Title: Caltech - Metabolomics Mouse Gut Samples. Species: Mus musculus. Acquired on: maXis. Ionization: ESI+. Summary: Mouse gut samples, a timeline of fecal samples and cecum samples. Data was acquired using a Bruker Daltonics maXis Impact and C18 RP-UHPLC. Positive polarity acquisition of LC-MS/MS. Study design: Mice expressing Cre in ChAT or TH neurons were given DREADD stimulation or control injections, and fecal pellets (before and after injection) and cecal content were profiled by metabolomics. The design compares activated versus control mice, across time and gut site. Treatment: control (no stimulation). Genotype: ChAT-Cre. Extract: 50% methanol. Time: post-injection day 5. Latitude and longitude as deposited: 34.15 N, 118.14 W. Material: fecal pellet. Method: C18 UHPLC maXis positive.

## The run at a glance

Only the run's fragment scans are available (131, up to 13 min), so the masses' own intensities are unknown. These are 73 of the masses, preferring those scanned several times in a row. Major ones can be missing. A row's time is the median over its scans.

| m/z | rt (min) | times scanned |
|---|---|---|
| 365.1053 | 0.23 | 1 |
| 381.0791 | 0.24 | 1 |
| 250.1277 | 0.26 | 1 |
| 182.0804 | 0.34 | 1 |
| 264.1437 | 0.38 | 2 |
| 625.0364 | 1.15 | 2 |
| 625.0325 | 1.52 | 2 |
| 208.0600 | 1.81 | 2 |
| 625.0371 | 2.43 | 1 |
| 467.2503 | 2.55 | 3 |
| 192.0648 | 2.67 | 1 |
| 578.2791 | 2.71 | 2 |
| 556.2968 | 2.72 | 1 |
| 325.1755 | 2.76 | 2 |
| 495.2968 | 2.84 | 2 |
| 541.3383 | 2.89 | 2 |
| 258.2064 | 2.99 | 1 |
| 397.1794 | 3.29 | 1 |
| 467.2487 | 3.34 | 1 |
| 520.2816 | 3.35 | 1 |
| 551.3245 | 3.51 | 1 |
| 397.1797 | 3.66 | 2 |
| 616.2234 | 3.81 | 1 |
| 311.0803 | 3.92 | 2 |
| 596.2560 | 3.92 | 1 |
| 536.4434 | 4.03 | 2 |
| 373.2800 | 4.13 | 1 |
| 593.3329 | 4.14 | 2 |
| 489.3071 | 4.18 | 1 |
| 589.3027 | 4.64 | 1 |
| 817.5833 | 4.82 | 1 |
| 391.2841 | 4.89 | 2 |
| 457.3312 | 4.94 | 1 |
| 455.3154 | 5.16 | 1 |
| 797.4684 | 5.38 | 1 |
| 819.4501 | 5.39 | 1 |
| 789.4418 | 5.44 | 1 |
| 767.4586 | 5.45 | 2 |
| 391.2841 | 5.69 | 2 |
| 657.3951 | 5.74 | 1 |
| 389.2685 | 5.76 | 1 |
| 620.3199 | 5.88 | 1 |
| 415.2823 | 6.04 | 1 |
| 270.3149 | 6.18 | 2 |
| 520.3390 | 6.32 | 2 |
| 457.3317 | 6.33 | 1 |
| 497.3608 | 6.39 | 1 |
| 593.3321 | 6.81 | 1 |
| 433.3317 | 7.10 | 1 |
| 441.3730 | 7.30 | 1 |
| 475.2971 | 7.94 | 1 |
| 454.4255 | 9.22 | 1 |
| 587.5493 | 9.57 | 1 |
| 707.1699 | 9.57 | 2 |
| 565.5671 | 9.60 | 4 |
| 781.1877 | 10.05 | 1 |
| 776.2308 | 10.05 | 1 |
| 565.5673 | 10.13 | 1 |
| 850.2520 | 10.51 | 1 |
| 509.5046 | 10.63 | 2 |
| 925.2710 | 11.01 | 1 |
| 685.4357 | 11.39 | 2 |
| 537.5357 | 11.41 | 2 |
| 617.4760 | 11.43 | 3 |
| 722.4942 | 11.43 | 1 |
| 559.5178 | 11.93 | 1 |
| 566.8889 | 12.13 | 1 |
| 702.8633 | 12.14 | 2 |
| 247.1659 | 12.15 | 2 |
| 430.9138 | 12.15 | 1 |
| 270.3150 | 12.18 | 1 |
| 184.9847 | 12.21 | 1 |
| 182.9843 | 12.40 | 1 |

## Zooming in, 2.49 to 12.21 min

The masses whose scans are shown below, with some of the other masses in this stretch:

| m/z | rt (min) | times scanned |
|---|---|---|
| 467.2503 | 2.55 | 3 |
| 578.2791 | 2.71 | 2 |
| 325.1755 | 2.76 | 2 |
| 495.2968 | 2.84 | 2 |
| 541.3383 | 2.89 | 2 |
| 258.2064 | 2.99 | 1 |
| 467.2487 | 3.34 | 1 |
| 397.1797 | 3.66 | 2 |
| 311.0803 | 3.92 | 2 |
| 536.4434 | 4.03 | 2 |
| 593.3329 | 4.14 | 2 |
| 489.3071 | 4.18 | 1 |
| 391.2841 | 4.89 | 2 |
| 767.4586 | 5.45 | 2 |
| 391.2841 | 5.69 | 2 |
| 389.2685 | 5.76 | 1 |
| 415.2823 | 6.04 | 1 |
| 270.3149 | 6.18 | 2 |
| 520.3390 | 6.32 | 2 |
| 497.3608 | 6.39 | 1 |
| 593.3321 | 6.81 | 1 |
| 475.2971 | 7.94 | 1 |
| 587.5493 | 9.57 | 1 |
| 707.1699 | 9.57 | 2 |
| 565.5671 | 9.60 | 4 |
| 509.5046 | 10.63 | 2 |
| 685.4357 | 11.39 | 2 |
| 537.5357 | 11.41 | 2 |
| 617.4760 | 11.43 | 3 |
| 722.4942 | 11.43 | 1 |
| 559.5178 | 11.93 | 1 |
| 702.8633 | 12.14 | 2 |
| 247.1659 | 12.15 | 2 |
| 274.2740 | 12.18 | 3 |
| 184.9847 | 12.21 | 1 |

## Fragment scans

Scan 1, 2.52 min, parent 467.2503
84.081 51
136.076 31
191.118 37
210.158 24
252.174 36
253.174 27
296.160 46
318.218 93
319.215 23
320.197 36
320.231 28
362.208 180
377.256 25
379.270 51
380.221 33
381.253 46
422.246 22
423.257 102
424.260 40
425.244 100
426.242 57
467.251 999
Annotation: Tentative composition C22H35N4O7+.
Fragment ions:
  m/z 84.081 C5H10N+
  m/z 136.076 C8H10NO+
  m/z 191.118 C11H15N2O+
  m/z 210.158 C11H20N3O+
  m/z 252.174 C18H22N+
  m/z 253.174 C10H25N2O5+
  m/z 296.160 C14H22N3O4+ (loss of C8H13NO3)
  m/z 320.231 C18H30N3O2+ (loss of C4H5NO5)
  m/z 362.208 C19H28N3O4+ (loss of C3H7NO3)
  m/z 379.270 C20H35N4O3+ (loss of C2O4)
  m/z 423.257 C21H35N4O5+ (loss of CO2)
  m/z 426.242 C20H34N4O6+•
  m/z 467.251 precursor
Structure candidates for C22H34N4O7 [M+H]+, most likely first:
  CC(=O)NC(CCCCN=c1ccn(CCCCC(NC(C)=O)C(=O)O)c(C)c1O)C(=O)O, p=0.23
  not listed, p=0.77

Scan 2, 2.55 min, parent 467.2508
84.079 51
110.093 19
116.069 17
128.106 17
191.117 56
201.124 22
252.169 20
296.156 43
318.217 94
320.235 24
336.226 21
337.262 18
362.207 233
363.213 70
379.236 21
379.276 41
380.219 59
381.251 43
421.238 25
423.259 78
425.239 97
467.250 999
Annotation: Tentative composition C22H35N4O7+.
Fragment ions:
  m/z 116.069 C5H10NO2+
  m/z 128.106 C7H14NO+
  m/z 191.117 C11H15N2O+
  m/z 252.169 C13H22N3O2+
  m/z 318.217 C18H28N3O2+ (loss of C4H7NO5)
  m/z 320.235 C20H32O3+•
  m/z 336.226 C18H30N3O3+ (loss of C4H5NO4)
  m/z 362.207 C19H28N3O4+ (loss of C3H7NO3)
  m/z 381.251 C21H35NO5+•
  m/z 423.259 C21H35N4O5+ (loss of CO2)
  m/z 425.239 C20H33N4O6+ (loss of C2H2O)
  m/z 467.250 precursor
Structure candidates for C22H34N4O7 [M+H]+, most likely first:
  CC(=O)NC(CCCCN=c1ccn(CCCCC(NC(C)=O)C(=O)O)c(C)c1O)C(=O)O, p=0.23
  not listed, p=0.77

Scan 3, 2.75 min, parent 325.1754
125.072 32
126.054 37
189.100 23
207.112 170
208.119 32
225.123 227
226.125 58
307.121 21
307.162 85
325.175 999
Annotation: Tentative composition C16H25N2O5+. The call may need more than this one scan.
Fragment ions:
  m/z 126.054 C6H8NO2+ (loss of C10H17NO3)
  m/z 189.100 C11H13N2O+ (loss of C5H12O4)
  m/z 207.112 C11H15N2O2+ (loss of C5H10O3)
  m/z 208.119 C11H16N2O2+•
  m/z 225.123 C11H17N2O3+ (loss of C5H8O2)
  m/z 307.162 C16H23N2O4+ (loss of H2O)
  m/z 325.175 precursor

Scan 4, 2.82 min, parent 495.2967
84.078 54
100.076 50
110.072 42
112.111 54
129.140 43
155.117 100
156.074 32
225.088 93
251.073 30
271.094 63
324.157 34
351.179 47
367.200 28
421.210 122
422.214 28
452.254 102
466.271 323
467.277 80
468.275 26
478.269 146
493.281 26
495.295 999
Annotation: Likely formula C28H38N4O4 ([M+H]+, ion C28H39N4O4+).
Fragment ions:
  m/z 100.076 C5H10NO+
  m/z 112.111 C7H14N+
  m/z 155.117 C8H15N2O+
  m/z 324.157 C20H22NO3+ (loss of C8H17N3O)
  m/z 351.179 C20H23N4O2+ (loss of C8H16O2)
  m/z 367.200 C22H27N2O3+ (loss of C6H12N2O)
  m/z 421.210 C25H29N2O4+ (loss of C3H10N2)
  m/z 452.254 C26H34N3O4+ (loss of C2H5N)
  m/z 467.277 C27H37N3O4+•
  m/z 478.269 C28H36N3O4+ (loss of NH3)
  m/z 495.295 precursor
Structure candidates for C28H38N4O4 [M+H]+, most likely first:
  O=C1CC2NCCCNCCCCN(CCCN1)C(=O)CCc1ccc(O)c(c1)Oc1ccc2cc1 (in silico), p=0.14
  O=C1CC2NCCCNCCCCN(CCCN1)C(=O)C(Cc1ccc(O)cc1)c1cc2ccc1O (in silico), p=0.03
  not listed, p=0.83

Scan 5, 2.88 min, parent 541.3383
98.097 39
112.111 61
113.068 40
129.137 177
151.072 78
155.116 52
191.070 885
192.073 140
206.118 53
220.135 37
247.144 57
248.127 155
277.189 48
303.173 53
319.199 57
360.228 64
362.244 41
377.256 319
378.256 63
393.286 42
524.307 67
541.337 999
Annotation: Likely formula C30H44N4O5 ([M+H]+, ion C30H45N4O5+).
Fragment ions:
  m/z 98.097 C6H12N+
  m/z 112.111 C7H14N+
  m/z 129.137 C7H17N2+
  m/z 155.116 C8H15N2O+
  m/z 191.070 C11H11O3+
  m/z 247.144 C14H19N2O2+
  m/z 248.127 C14H18NO3+
  m/z 277.189 C16H25N2O2+
  m/z 303.173 C22H23O+
  m/z 319.199 C18H27N2O3+
  m/z 377.256 C25H33N2O+ (loss of C5H12N2O4)
  m/z 524.307 C30H42N3O5+ (loss of NH3)
  m/z 541.337 precursor

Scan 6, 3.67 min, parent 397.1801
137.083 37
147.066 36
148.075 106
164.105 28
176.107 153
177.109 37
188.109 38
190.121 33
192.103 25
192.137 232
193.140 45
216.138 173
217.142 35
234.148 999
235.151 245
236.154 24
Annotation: Tentative composition C19H29N2O5S+.
Fragment ions:
  m/z 148.075 C9H10NO+
  m/z 176.107 C11H14NO+
  m/z 192.137 C12H18NO+
  m/z 216.138 C14H18NO+ (loss of C5H11NO4S)
  m/z 234.148 C14H20NO2+ (loss of C5H9NO3S)

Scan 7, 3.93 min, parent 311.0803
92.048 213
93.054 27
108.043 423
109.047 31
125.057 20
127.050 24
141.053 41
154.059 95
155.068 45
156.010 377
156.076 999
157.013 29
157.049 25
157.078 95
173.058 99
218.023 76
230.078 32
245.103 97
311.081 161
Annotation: Likely Sulfadimethoxine, COc1cc(NS(=O)(=O)c2ccc(N)cc2)nc(OC)n1 (C12H14N4O4S, [M+H]+).
Fragment ions:
  m/z 92.048 C6H6N+
  m/z 108.043 C6H6NO+
  m/z 156.010 C6H6NO2S+ (loss of C6H9N3O2)
  m/z 156.076 C6H10N3O2+ (loss of C6H5NO2S)
  m/z 218.023 C6H8N3O4S+ (loss of C6H7N)
  m/z 245.103 C12H13N4O2+ (loss of H2O2S)
  m/z 311.081 precursor
Structure candidates for C12H14N4O4S [M+H]+, most likely first:
  Sulfadimethoxine, COc1cc(NS(=O)(=O)c2ccc(N)cc2)nc(OC)n1, p=0.79
  sulphamoprine, COc1cc(OC)nc(NS(=O)(=O)c2ccc(N)cc2)n1, p=0.09
  Sulfadoxine, COc1ncnc(NS(=O)(=O)c2ccc(N)cc2)c1OC, p=0.05
  not listed, p=0.07

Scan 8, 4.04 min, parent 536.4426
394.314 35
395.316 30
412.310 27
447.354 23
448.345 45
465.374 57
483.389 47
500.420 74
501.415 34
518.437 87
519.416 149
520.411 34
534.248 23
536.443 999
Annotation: Tentative composition C31H58N3O4+.
Fragment ions:
  m/z 394.314 C23H42N2O3+•
  m/z 395.316 C24H43O4+ (loss of C7H15N3)
  m/z 447.354 C27H47N2O3+ (loss of C4H11NO)
  m/z 483.389 C31H51N2O2+ (loss of 2 H2O + NH3)
  m/z 500.420 C31H54N3O2+ (loss of 2 H2O)
  m/z 519.416 C31H55N2O4+ (loss of NH3)
  m/z 520.411 C30H54N3O4+ (loss of CH4)
  m/z 536.443 precursor
Structure candidates for C31H57N3O4 [M+H]+, most likely first:
  CC(CCC(=O)NCCCNCCCCN)C1CCC2C3C(O)C(O)C4CC(O)CCC4(C)C3CCC12C (in silico), p=0.11
  not listed, p=0.89

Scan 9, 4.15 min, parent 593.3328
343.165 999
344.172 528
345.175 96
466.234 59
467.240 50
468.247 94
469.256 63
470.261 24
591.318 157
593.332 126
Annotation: Likely formula C33H44N4O6 ([M+H]+, ion C33H45N4O6+).
Fragment ions:
  m/z 467.240 C28H35O6+ (loss of C5H10N4)
  m/z 469.256 C28H37O6+ (loss of C5H8N4)
  m/z 593.332 precursor
Structure candidates for C33H44N4O6 [M+H]+, most likely first:
  CCC1=C(C)C(=O)NC1CC1=NC(=Cc2[nH]c(CC3NC(=O)C(CC)C3C)c(C)c2CCC(=O)O)C(CCC(=O)O)=C1C (in silico), p=0.12
  CCC=C(C)C(Cc1[nH]c(C=C2N=C(CC3NC(=O)C(C)=C3CC)C(C)=C2CCC(=O)O)c(CCC(=O)O)c1C)NC=O, p=0.04
  not listed, p=0.84

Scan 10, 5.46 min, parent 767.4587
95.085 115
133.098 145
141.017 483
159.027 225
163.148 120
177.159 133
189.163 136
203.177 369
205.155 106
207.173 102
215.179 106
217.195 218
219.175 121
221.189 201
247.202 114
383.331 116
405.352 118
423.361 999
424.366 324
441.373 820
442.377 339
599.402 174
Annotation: [M+H]+ of C41H66O13; probably Soyasaponin IV, CC1(C)CC(O)C2(C)CCC3(C)C(=CCC4C5(C)CCC(OC6OC(C(=O)O)C(O)C(O)C6OC6OCC(O)C(O)C6O)C(C)(CO)C5CCC43C)C2C1 or a near isomer.
Fragment ions:
  m/z 95.085 C7H11+
  m/z 141.017 C6H5O4+
  m/z 159.027 C6H7O5+
  m/z 163.148 C12H19+
  m/z 189.163 C14H21+
  m/z 203.177 C15H23+
  m/z 207.173 C14H23O+
  m/z 215.179 C16H23+
  m/z 217.195 C16H25+
  m/z 221.189 C15H25O+
  m/z 383.331 C27H43O+
  m/z 405.352 C30H45+
  m/z 423.361 C30H47O+
  m/z 441.373 C30H49O2+
  m/z 599.402 C40H55O4+
Structure candidates for C41H66O13 [M+H]+, most likely first:
  Soyasaponin IV, CC1(C)CC(O)C2(C)CCC3(C)C(=CCC4C5(C)CCC(OC6OC(C(=O)O)C(O)C(O)C6OC6OCC(O)C(O)C6O)C(C)(CO)C5CCC43C)C2C1, p=0.31
  CC1(C)CC(O)C2(C)CCC3(C)C(=CCC4C5(C)CCC(OC6OC(C(=O)O)C(O)C(O)C6OC6OC(CO)C(O)C6O)C(C)(CO)C5CCC43C)C2C1, p=0.05
  not listed, p=0.64

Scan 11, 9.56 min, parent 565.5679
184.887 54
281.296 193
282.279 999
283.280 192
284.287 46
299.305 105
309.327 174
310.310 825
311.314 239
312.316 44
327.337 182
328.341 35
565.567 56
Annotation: [M+H]+ of C36H72N2O2; probably N-[2-(hexadecanoylamino)ethyl]octadecanamide, CCCCCCCCCCCCCCCCCC(=O)NCCNC(=O)CCCCCCCCCCCCCCC or a near isomer. Class: Fatty Acyls.
Fragment ions:
  m/z 282.279 C18H36NO+
  m/z 299.305 C18H39N2O+
  m/z 310.310 C20H40NO+
  m/z 327.337 C20H43N2O+
  m/z 565.567 precursor

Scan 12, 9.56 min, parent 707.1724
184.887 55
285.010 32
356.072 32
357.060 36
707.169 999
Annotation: Likely siloxane background ion. This scan alone may not settle the call.

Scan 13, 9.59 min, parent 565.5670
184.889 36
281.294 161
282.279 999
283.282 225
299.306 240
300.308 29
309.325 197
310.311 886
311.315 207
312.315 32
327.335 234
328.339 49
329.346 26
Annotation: [M+H]+ of C36H72N2O2; probably N-[2-(hexadecanoylamino)ethyl]octadecanamide, CCCCCCCCCCCCCCCCCC(=O)NCCNC(=O)CCCCCCCCCCCCCCC or a near isomer.
Fragment ions:
  m/z 281.294 C18H37N2+
  m/z 282.279 C18H36NO+
  m/z 299.306 C18H39N2O+
  m/z 309.325 C20H41N2+
  m/z 327.335 C20H43N2O+

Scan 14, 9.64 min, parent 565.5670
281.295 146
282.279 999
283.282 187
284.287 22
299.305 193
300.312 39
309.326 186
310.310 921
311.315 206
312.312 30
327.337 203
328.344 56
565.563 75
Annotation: [M+H]+ of C36H72N2O2; probably N-[2-(hexadecanoylamino)ethyl]octadecanamide, CCCCCCCCCCCCCCCCCC(=O)NCCNC(=O)CCCCCCCCCCCCCCC or a near isomer.
Fragment ions:
  m/z 281.295 C18H37N2+
  m/z 282.279 C18H36NO+
  m/z 299.305 C18H39N2O+
  m/z 309.326 C20H41N2+
  m/z 310.310 C20H40NO+
  m/z 327.337 C20H43N2O+
  m/z 565.563 precursor

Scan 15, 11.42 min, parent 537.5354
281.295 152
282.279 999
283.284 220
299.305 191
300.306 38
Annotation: Tentatively N-[2-(hexadecanoylamino)ethyl]hexadecanamide, CCCCCCCCCCCCCCCC(=O)NCCNC(=O)CCCCCCCCCCCCCCC or a related isomer (C34H68N2O2, [M+H]+). Class: Fatty Acyls.
Fragment ions:
  m/z 281.295 C18H37N2+
  m/z 282.279 C18H36NO+
  m/z 299.305 C18H39N2O+

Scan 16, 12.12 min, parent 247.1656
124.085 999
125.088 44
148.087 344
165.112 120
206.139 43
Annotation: Tentative composition C12H19N6+.
Fragment ions:
  m/z 124.085 C6H10N3+ (loss of C6H9N3)
  m/z 148.087 C8H10N3+ (loss of C4H9N3)
  m/z 165.112 C8H13N4+ (loss of C4H6N2)
  m/z 206.139 C10H16N5+ (loss of C2H3N)

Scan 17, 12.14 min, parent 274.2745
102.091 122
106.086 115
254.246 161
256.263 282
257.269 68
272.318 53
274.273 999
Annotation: Tentatively Lauryldiethanolamine, CCCCCCCCCCCCN(CCO)CCO or a related isomer (C16H35NO2, [M+H]+).
Fragment ions:
  m/z 102.091 C5H12NO+ (loss of C11H24O)
  m/z 106.086 C4H12NO2+ (loss of C12H24)
  m/z 256.263 C16H34NO+ (loss of H2O)
  m/z 274.273 precursor

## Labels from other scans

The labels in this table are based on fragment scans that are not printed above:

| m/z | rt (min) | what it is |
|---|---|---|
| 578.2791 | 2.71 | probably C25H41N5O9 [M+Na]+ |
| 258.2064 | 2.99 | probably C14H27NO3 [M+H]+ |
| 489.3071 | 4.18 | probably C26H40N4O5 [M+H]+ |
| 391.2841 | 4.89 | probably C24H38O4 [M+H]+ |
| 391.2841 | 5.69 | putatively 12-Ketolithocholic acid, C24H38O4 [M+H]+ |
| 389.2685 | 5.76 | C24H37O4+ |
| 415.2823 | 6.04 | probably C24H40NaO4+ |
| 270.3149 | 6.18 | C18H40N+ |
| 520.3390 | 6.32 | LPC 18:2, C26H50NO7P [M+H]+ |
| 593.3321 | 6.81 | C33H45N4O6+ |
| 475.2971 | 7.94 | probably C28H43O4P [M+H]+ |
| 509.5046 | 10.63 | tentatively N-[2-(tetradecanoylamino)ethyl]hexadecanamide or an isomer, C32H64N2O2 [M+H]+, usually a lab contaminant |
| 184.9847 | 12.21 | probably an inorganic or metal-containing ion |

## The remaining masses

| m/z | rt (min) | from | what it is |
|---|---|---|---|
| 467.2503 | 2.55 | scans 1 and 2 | tentatively C22H35N4O7+ |
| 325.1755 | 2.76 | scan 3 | tentatively C16H25N2O5+ |
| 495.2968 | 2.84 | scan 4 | probably C28H38N4O4 [M+H]+ |
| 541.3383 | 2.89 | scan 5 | probably C30H44N4O5 [M+H]+ |
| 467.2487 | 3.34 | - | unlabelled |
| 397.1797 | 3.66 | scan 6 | tentatively C19H29N2O5S+ |
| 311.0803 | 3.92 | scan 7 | likely Sulfadimethoxine, C12H14N4O4S [M+H]+, often an added standard |
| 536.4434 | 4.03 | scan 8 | tentatively C31H58N3O4+ |
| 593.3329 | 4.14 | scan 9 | probably C33H44N4O6 [M+H]+ |
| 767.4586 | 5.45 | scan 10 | likely Soyasaponin IV or an isomer, C41H66O13 [M+H]+ |
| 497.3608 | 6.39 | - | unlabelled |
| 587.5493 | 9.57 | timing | probably [M+Na]+ of the molecule that gives 565.5671 (likely N-[2-(hexadecanoylamino)ethyl]octadecanamide or an isomer), usually a lab contaminant |
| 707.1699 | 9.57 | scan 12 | probably a siloxane background ion |
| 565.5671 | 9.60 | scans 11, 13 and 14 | likely N-[2-(hexadecanoylamino)ethyl]octadecanamide or an isomer, C36H72N2O2 [M+H]+, usually a lab contaminant |
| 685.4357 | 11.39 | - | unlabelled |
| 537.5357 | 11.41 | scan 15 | tentatively N-[2-(hexadecanoylamino)ethyl]hexadecanamide or an isomer, C34H68N2O2 [M+H]+, usually a lab contaminant |
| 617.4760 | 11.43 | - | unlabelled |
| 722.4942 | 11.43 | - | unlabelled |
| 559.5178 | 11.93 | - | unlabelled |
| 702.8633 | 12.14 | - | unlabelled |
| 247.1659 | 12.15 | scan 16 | tentatively C12H19N6+ |
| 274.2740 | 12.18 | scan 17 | tentatively Lauryldiethanolamine or an isomer, C16H35NO2 [M+H]+, usually a lab contaminant |

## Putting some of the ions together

- At 9.60 min, 2 masses probably come from one molecule, likely N-[2-(hexadecanoylamino)ethyl]octadecanamide or an isomer (C36H72N2O2), usually a lab contaminant: 565.5671 [M+H]+ and 587.5493 [M+Na]+.